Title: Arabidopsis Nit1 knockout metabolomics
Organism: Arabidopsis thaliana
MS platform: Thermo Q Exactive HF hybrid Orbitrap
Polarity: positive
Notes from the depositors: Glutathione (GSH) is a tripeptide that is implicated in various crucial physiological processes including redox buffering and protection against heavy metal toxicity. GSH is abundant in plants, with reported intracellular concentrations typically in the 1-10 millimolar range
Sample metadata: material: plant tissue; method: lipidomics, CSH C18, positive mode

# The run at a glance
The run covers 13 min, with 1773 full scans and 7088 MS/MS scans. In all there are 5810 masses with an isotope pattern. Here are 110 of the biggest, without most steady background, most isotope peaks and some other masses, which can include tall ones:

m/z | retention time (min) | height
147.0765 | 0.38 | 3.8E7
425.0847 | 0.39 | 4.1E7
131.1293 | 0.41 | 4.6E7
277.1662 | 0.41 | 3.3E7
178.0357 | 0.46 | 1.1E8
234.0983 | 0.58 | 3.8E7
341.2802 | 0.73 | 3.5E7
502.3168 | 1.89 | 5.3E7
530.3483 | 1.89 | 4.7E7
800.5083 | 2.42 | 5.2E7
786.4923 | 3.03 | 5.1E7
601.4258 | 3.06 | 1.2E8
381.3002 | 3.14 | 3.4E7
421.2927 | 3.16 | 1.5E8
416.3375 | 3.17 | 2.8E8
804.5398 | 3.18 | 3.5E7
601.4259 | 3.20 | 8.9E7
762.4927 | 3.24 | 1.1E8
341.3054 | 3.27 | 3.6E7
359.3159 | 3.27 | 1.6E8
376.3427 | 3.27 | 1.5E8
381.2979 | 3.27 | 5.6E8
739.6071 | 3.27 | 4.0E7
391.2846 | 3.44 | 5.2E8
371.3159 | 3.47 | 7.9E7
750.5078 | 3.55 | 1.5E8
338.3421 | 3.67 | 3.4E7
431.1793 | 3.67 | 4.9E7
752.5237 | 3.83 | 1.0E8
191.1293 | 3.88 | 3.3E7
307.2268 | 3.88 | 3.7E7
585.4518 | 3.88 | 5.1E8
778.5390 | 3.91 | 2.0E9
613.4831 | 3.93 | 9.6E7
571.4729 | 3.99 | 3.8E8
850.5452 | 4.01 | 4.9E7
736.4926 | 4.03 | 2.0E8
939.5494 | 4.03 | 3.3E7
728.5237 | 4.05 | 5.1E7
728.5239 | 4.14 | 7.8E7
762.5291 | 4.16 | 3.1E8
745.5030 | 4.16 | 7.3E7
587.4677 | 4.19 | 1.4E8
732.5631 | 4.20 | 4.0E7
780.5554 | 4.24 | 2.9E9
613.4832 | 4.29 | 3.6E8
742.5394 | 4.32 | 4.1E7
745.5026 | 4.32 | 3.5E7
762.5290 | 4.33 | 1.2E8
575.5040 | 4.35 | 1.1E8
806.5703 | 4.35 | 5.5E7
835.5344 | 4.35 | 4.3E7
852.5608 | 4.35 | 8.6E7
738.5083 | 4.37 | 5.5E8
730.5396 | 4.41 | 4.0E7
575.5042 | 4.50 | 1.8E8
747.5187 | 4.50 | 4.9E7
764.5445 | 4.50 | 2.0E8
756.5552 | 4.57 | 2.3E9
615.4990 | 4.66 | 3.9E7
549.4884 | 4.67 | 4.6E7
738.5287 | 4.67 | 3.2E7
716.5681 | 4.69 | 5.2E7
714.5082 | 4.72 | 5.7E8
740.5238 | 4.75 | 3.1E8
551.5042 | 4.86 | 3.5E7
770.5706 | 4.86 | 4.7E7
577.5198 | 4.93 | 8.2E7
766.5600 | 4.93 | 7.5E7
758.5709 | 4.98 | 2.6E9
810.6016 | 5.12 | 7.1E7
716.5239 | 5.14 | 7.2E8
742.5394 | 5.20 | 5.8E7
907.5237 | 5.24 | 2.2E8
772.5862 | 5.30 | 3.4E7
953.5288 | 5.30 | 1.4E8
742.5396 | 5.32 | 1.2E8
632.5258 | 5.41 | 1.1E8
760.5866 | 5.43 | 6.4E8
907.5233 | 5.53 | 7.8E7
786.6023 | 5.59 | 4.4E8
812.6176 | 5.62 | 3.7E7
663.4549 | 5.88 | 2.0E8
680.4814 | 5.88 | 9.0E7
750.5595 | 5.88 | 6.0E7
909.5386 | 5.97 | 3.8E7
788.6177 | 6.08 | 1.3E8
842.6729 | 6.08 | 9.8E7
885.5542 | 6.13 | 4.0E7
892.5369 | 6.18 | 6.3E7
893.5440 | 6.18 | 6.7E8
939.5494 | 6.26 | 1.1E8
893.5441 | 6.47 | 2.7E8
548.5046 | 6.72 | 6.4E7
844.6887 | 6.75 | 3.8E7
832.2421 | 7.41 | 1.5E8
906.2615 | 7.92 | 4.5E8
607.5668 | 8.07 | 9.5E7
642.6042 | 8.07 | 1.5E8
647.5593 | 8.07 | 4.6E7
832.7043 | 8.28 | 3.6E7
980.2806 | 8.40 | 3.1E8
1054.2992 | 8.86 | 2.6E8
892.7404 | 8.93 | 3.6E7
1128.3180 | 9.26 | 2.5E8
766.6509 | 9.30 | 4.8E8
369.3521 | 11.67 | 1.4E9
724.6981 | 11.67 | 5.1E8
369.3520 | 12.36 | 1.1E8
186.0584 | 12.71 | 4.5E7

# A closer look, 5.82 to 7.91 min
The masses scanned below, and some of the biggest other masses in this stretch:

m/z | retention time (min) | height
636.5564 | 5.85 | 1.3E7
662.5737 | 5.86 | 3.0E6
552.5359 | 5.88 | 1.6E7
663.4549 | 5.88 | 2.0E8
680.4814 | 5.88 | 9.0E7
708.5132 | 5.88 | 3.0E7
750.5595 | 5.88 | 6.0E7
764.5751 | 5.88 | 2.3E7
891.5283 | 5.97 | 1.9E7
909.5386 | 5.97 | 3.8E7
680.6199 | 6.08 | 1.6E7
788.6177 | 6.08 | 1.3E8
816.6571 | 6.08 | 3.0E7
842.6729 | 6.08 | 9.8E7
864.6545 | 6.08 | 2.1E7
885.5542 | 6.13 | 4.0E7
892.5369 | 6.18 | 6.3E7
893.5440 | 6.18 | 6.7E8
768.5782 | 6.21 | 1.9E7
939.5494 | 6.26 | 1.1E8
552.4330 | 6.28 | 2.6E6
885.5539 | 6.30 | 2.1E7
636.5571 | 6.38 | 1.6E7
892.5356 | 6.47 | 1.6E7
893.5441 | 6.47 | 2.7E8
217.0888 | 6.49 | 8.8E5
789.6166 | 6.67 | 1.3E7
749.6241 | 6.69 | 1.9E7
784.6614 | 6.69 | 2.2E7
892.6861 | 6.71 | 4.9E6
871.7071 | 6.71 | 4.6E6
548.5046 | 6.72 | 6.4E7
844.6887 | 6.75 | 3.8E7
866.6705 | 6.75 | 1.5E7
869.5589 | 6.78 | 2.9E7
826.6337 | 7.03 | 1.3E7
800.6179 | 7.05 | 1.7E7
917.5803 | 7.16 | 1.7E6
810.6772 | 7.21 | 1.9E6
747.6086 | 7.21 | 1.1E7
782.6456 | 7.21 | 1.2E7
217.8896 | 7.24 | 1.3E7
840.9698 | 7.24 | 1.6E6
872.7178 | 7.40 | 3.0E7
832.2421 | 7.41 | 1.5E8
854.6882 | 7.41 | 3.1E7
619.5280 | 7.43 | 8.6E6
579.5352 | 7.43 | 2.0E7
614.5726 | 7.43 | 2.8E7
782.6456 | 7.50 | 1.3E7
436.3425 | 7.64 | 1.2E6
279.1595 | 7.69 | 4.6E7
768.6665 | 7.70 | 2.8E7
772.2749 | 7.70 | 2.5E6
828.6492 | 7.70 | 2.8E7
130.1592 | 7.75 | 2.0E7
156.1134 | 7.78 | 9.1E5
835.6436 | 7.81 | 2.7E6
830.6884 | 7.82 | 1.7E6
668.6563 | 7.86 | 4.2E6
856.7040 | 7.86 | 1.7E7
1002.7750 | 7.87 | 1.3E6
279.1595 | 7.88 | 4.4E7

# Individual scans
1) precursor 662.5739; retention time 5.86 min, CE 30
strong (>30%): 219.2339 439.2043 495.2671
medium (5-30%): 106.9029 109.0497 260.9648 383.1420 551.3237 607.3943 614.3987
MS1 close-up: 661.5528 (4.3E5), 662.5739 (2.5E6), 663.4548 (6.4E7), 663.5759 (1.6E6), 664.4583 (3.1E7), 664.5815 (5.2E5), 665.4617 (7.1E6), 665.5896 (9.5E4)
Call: The ion is C41H76NO5+.

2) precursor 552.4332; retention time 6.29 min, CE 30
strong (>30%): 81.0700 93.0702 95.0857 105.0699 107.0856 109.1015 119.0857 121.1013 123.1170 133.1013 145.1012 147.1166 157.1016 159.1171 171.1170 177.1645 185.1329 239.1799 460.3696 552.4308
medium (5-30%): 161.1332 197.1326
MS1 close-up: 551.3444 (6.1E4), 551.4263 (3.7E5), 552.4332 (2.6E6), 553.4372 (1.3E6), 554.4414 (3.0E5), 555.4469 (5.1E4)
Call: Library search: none. No formula scored well. By mass alone: 157.1016 C12H13+, 121.1013 C9H13+, 119.0857 C9H11+, 109.1015 C8H13+, 95.0857 C7H11+.

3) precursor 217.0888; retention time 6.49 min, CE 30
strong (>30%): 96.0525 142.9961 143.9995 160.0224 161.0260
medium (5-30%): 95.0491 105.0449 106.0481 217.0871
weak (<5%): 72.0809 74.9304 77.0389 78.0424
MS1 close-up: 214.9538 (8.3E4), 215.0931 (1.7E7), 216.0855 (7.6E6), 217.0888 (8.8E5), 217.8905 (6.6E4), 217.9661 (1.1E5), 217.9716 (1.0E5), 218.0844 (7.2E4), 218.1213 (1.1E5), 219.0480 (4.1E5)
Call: Probably not a sample metabolite as such: magnesium adduct ion, MgC4H16N3O4Na+. (p = 0.55)

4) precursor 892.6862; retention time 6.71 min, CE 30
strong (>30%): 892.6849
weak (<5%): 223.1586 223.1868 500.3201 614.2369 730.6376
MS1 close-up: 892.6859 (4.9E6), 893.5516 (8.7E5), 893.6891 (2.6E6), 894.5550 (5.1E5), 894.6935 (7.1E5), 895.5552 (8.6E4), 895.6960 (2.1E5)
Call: C50H95NNaO10+; most likely C50H95NO10 as [M+Na]+. No structure assigned.

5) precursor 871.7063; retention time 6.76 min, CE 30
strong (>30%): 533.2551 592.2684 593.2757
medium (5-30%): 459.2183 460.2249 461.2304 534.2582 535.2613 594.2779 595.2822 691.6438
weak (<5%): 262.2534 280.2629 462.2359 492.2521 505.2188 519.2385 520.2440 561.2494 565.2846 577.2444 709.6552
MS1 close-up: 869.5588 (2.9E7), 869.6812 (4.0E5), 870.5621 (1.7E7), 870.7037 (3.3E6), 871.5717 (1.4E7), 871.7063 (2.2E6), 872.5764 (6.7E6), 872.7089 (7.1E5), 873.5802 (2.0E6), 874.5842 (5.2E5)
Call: Best ion formula, uncertain: C50H96NO10+. What was isolated is the M+1 isotope of that ion. The spectrum may be mixed.

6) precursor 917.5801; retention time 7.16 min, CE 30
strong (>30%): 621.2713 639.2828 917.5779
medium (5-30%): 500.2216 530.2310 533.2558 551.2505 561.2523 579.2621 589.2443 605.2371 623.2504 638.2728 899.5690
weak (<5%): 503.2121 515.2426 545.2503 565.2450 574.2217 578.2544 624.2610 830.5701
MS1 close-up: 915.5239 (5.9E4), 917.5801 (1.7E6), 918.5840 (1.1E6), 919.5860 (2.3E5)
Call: Peaks explained: 899.5690 C56H75N4O6+, 639.2828 C36H39N4O7+, 621.2713 C36H37N4O6+, 589.2443 C35H33N4O5+. Best ion formula, uncertain: C56H77N4O7+. (p = 0.53)

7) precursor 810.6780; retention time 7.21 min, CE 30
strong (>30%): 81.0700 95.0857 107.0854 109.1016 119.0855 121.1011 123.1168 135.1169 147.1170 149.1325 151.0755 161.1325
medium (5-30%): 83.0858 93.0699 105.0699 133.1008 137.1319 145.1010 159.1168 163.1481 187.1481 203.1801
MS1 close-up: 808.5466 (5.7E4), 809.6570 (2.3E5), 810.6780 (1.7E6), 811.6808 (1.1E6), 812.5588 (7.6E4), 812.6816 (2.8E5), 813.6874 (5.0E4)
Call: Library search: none. No formula scored well. By mass alone: 151.0755 C9H11O2+, 121.1011 C9H13+, 109.1016 C8H13+, 95.0857 C7H11+, 81.0700 C6H9+.

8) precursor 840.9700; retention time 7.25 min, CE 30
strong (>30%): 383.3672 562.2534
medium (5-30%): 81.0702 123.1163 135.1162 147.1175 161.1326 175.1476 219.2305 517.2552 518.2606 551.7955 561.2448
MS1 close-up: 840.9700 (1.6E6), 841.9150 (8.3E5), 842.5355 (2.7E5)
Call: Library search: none. No formula scored well. By mass alone: 161.1326 C12H17+, 81.0702 C6H9+.

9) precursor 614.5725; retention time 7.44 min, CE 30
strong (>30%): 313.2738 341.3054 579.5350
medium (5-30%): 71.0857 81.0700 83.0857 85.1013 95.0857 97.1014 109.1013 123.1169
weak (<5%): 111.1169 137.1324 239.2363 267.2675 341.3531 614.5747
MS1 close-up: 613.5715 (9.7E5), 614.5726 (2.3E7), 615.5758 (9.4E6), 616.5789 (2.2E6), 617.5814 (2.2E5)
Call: Peaks explained: 579.5350 C37H71O4+, 341.3054 C21H41O3+, 313.2738 C19H37O3+, 95.0857 C7H11+, 81.0700 C6H9+, 71.0857 C5H11+. Lipid: DG 16:0_18:0 (C37H72O5, [M+NH4]+).

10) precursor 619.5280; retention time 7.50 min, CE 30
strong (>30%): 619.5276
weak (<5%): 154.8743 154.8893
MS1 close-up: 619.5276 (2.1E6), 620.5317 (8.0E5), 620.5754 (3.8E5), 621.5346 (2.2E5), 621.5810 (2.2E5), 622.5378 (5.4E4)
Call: Elutes with scan 9, and together they fit one molecule, C37H72O5, as [M+NH4]+ there and [M+Na]+ here. That would make the ion C37H72NaO5+.

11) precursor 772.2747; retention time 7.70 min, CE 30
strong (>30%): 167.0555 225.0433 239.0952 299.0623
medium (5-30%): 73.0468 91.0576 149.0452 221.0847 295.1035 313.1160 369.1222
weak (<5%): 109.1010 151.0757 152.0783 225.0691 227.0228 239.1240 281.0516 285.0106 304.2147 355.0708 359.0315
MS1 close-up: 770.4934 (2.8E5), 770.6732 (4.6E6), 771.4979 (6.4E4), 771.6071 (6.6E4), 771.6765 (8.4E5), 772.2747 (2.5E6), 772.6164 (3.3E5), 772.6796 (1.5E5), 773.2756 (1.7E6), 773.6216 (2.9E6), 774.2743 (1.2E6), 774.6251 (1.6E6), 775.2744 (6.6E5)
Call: Likely siloxane background ion. (p = 0.95)

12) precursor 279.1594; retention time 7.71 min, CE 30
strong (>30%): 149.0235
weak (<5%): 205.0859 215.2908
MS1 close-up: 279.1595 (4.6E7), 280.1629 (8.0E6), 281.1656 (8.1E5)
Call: [M+H]+ of C16H22O4; a weak lead is Dibutyl phthalate, CCCCOC(=O)c1ccccc1C(=O)OCCCC or something close to it. (p = 0.61). Likely class: Benzene and substituted derivatives.
Chance of each structure for C16H22O4 [M+H]+: 0.47 Dibutyl phthalate, CCCCOC(=O)c1ccccc1C(=O)OCCCC; 0.05 Diisobutyl phthalate, CC(C)COC(=O)c1ccccc1C(=O)OCC(C)C; 0.04 Octyl hydrogen phthalate, CCCCCCCCOC(=O)c1ccccc1C(=O)O; 0.44 none of these

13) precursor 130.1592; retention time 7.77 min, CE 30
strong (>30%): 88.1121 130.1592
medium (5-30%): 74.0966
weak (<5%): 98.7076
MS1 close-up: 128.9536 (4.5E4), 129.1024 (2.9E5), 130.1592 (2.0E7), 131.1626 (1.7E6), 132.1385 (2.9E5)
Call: Fragments: 88.1121 C5H14N+, 74.0966 C4H12N+. The ion is C8H20N+. (p = 1.00)

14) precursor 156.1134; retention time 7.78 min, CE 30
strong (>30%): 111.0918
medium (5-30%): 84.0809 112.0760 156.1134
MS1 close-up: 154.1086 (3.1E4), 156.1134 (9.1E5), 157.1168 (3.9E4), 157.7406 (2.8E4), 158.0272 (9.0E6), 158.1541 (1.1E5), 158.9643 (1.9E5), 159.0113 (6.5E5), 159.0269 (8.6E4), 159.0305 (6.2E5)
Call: Fragment formulas: 112.0760 C6H10NO+, 111.0918 C6H11N2+, 84.0809 C5H10N+. C7H14N3O+; most likely C7H13N3O as [M+H]+. No structure assigned. (p = 0.71)

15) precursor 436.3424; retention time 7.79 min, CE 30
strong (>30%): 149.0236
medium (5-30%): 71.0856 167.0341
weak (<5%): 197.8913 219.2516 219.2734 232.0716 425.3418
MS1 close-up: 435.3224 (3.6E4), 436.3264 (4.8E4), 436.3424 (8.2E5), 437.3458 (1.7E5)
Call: Assigned product ions: 167.0341 C8H7O4+, 149.0236 C8H5O3+, 71.0856 C5H11+. C26H46NO4+; most likely C26H42O4 as [M+NH4]+. No structure assigned. (p = 0.93).
Chance of each structure for C26H42O4 [M+NH4]+: 0.11 Dinonyl phthalate, CCCCCCCCCOC(=O)c1ccccc1C(=O)OCCCCCCCCC; 0.05 Octyl decyl phthalate, CCCCCCCCCCOC(=O)c1ccccc1C(=O)OCCCCCCCC; 0.04 1-O-heptyl 2-O-undecyl benzene-1,2-dicarboxylate, CCCCCCCCCCCOC(=O)c1ccccc1C(=O)OCCCCCCC; 0.03 bis(2-ethylheptyl) benzene-1,2-dicarboxylate, CCCCCC(CC)COC(=O)c1ccccc1C(=O)OCC(CC)CCCCC; 0.77 none of these

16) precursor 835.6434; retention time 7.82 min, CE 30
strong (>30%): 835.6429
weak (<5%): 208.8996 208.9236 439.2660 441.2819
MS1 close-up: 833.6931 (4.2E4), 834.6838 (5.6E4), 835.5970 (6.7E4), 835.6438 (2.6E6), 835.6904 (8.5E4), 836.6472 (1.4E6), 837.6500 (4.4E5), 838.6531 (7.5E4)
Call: Peaks explained: 441.2819 C22H42NaO7+, 439.2660 C22H40NaO7+. [M+Na]+ of C51H88O7; a weak lead is 16:0-Glc-Stigmasterol, CCCCCCCCCCCCCCCC(=O)OCC1OC(OC2CCC3(C)C(=CCC4C3CCC3(C)C(C(C)C=CC(CC)C(C)C)CCC43)C2)C(O)C(O)C1O or something close to it. (p = 0.56)

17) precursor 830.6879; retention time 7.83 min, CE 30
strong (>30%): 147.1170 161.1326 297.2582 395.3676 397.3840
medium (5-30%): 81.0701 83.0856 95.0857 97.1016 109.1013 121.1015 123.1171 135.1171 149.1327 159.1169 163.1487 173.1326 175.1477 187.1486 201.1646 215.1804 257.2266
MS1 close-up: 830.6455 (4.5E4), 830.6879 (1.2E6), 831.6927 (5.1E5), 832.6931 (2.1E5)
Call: Comes out with scan 16, and the two masses fit one molecule, C51H88O7, as [M+Na]+ there and [M+NH4]+ here. Fragments: 395.3676 C29H47+, 147.1170 C11H15+. [M+NH4]+ of C51H88O7; a weak lead is 16:0-Glc-Stigmasterol, CCCCCCCCCCCCCCCC(=O)OCC1OC(OC2CCC3(C)C(=CCC4C3CCC3(C)C(C(C)C=CC(CC)C(C)C)CCC43)C2)C(O)C(O)C1O or something close to it. (p = 0.51)

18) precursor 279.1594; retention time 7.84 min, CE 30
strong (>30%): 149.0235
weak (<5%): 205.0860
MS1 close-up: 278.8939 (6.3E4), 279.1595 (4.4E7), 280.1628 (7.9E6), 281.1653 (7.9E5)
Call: [M+H]+ of C16H22O4; a weak lead is Dibutyl phthalate, CCCCOC(=O)c1ccccc1C(=O)OCCCC or something close to it. (p = 0.61).
Chance of each structure for C16H22O4 [M+H]+: 0.47 Dibutyl phthalate, CCCCOC(=O)c1ccccc1C(=O)OCCCC; 0.06 Diisobutyl phthalate, CC(C)COC(=O)c1ccccc1C(=O)OCC(C)C; 0.05 Octyl hydrogen phthalate, CCCCCCCCOC(=O)c1ccccc1C(=O)O; 0.42 none of these

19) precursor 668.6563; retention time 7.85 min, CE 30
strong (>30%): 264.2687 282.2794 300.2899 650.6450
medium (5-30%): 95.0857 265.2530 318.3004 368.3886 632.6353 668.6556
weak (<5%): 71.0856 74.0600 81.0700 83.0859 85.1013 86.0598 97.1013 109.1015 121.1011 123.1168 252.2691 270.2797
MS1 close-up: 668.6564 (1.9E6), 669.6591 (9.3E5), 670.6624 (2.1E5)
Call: Fragments: 650.6450 C42H84NO3+, 300.2899 C18H38NO2+, 282.2794 C18H36NO+. Probably Cer 42:0;O3, C42H85NO4, as [M+H]+. (p = 0.72)

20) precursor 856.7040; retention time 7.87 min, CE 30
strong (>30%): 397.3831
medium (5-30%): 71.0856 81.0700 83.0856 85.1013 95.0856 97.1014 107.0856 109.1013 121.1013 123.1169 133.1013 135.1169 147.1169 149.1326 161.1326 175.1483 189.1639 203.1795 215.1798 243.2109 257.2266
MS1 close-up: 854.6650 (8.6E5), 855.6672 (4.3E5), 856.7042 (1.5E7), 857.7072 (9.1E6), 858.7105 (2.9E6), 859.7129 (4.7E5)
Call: Assigned product ions: 397.3831 C29H49+, 161.1326 C12H17+, 147.1169 C11H15+, 135.1169 C10H15+, 109.1013 C8H13+, 95.0856 C7H11+. [M+NH4]+ of C53H90O7; a weak lead is CCCCCCC=CCC=CCCCCCCC(=O)OCC1OC(OC2CCC3(C)C(=CCC4C3CCC3(C)C(C(C)CCC(CC)C(C)C)CCC43)C2)C(O)C(O)C1O or something close to it. (p = 0.52).
Chance of each structure for C53H90O7 [M+NH4]+: 0.21 CCCCCCC=CCC=CCCCCCCC(=O)OCC1OC(OC2CCC3(C)C(=CCC4C3CCC3(C)C(C(C)CCC(CC)C(C)C)CCC43)C2)C(O)C(O)C1O; 0.05 CCCCCC=CCC=CCCCCCCCC(=O)OC1C(O)C(CO)OC(OC2CCC3(C)C(=CCC4C3CCC3(C)C(C(C)CCC(CC)C(C)C)CCC43)C2)C1O; 0.74 none of these

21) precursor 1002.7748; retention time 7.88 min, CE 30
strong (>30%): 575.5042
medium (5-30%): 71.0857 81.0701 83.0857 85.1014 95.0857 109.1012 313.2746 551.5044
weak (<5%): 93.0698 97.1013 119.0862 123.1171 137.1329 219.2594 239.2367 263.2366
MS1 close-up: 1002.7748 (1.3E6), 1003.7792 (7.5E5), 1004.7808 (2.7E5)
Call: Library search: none. No formula scored well. By mass alone: 109.1012 C8H13+, 95.0857 C7H11+, 85.1014 C6H13+, 81.0701 C6H9+, 71.0857 C5H11+.

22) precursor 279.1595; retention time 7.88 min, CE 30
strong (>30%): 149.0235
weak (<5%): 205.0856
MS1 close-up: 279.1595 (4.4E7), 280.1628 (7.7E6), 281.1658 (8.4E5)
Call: [M+H]+ of C16H22O4; a weak lead is Dibutyl phthalate, CCCCOC(=O)c1ccccc1C(=O)OCCCC or something close to it. (p = 0.61). Likely class: Benzene and substituted derivatives.
Chance of each structure for C16H22O4 [M+H]+: 0.48 Dibutyl phthalate, CCCCOC(=O)c1ccccc1C(=O)OCCCC; 0.06 Diisobutyl phthalate, CC(C)COC(=O)c1ccccc1C(=O)OCC(C)C; 0.05 Octyl hydrogen phthalate, CCCCCCCCOC(=O)c1ccccc1C(=O)O; 0.41 none of these

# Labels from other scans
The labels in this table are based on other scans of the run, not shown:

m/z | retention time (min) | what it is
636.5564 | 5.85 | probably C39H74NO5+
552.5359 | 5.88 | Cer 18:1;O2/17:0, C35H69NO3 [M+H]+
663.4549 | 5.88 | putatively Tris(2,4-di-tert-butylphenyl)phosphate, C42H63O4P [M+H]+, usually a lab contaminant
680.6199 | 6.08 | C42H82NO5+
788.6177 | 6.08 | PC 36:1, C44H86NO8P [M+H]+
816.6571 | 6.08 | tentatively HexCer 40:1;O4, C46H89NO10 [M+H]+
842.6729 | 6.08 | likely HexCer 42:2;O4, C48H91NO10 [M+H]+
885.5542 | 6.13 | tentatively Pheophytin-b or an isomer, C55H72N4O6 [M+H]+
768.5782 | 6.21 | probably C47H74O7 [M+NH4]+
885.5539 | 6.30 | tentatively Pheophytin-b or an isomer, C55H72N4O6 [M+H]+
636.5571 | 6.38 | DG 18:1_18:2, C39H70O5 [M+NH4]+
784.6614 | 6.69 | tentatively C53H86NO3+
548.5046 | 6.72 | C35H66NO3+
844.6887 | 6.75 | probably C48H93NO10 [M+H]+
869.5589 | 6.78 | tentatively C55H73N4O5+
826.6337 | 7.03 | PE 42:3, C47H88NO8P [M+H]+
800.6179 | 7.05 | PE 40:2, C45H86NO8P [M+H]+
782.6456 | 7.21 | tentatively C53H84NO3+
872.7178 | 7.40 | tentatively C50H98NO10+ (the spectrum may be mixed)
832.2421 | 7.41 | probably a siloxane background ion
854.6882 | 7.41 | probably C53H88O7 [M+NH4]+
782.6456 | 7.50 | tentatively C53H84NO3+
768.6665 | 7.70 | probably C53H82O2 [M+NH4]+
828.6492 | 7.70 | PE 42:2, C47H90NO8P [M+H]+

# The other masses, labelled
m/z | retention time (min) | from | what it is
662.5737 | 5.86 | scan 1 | probably C41H76NO5+
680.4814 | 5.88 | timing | probably [M+NH4]+ of the molecule that gives 663.4549 (putatively Tris(2,4-di-tert-butylphenyl)phosphate), usually a lab contaminant
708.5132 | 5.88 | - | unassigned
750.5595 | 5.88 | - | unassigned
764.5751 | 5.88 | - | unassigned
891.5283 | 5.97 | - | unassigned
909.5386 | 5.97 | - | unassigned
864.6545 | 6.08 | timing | probably [M+Na]+ of the molecule that gives 842.6729 (likely HexCer 42:2;O4)
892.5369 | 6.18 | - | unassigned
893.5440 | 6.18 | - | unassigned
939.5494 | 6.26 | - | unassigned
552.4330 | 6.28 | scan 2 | unassigned
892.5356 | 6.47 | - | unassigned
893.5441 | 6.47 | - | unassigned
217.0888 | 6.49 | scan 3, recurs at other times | probably a magnesium adduct ion (perhaps background, or a peak's tail)
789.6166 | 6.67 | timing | probably [M+Na]+ of the molecule that gives 784.6614 (tentatively C53H82O3)
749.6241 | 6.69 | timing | probably [M+H-H2O]+ of the molecule that gives 784.6614 (tentatively C53H82O3)
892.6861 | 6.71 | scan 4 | probably C50H95NO10 [M+Na]+
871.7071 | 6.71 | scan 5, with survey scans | probably an isotope peak of 870.7041
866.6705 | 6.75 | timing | probably [M+Na]+ of the molecule that gives 844.6887 (C48H93NO10)
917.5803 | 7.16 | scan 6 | tentatively C56H77N4O7+
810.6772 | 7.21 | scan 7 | unassigned
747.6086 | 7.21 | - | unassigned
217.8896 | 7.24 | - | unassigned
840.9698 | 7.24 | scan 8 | unassigned
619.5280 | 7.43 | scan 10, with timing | probably [M+Na]+ of the molecule that gives 614.5726 (DG 16:0_18:0)
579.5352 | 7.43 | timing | probably [M+H-H2O]+ of the molecule that gives 614.5726 (DG 16:0_18:0)
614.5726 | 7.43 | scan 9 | DG 16:0_18:0, C37H72O5 [M+NH4]+
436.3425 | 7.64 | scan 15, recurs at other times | probably C26H42O4 [M+NH4]+ (perhaps background, or a peak's tail)
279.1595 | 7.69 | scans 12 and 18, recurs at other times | tentatively Dibutyl phthalate or an isomer, C16H22O4 [M+H]+, usually a lab contaminant (perhaps background, or a peak's tail)
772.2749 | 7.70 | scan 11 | probably a siloxane background ion
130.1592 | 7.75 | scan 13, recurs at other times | C8H20N+ (perhaps background, or a peak's tail)
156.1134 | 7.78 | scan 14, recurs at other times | probably C7H13N3O [M+H]+ (perhaps background, or a peak's tail)
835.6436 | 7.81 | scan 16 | tentatively 16:0-Glc-Stigmasterol or an isomer, C51H88O7 [M+Na]+
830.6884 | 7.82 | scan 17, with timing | probably [M+NH4]+ of the molecule that gives 835.6436 (tentatively 16:0-Glc-Stigmasterol or an isomer)
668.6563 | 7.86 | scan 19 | likely Cer 42:0;O3, C42H85NO4 [M+H]+
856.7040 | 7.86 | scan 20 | tentatively CCCCCCC=CCC=CCCCCCCC(=O)OCC1OC(OC2CCC3(C)C(=CCC4C3CCC3(C)C(C(C)CCC(CC)C(C)C)CCC43)C2)C(O)C(O)C1O or an isomer, C53H90O7 [M+NH4]+
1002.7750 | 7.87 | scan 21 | unassigned
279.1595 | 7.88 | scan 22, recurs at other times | tentatively Dibutyl phthalate or an isomer, C16H22O4 [M+H]+, usually a lab contaminant (perhaps background, or a peak's tail)

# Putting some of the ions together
- At 5.88 min, 2 masses probably come from one molecule, putatively Tris(2,4-di-tert-butylphenyl)phosphate (C42H63O4P), usually a lab contaminant: 663.4549 [M+H]+ and 680.4814 [M+NH4]+.
- At 6.08 min, 2 masses probably come from one molecule, likely HexCer 42:2;O4 (C48H91NO10): 842.6729 [M+H]+ and 864.6545 [M+Na]+.
- At 6.69 min, 3 masses probably come from one molecule, C53H82O3: 784.6614 [M+NH4]+, 789.6166 [M+Na]+ and 749.6241 [M+H-H2O]+.
- At 6.75 min, 2 masses probably come from one molecule, C48H93NO10: 844.6887 [M+H]+ and 866.6705 [M+Na]+.
- At 7.43 min, 3 masses probably come from one molecule, DG 16:0_18:0 (C37H72O5): 614.5726 [M+NH4]+, 619.5280 [M+Na]+ and 579.5352 [M+H-H2O]+.
- At 7.81 min, 2 masses probably come from one molecule, tentatively 16:0-Glc-Stigmasterol or an isomer (C51H88O7): 835.6436 [M+Na]+ and 830.6884 [M+NH4]+.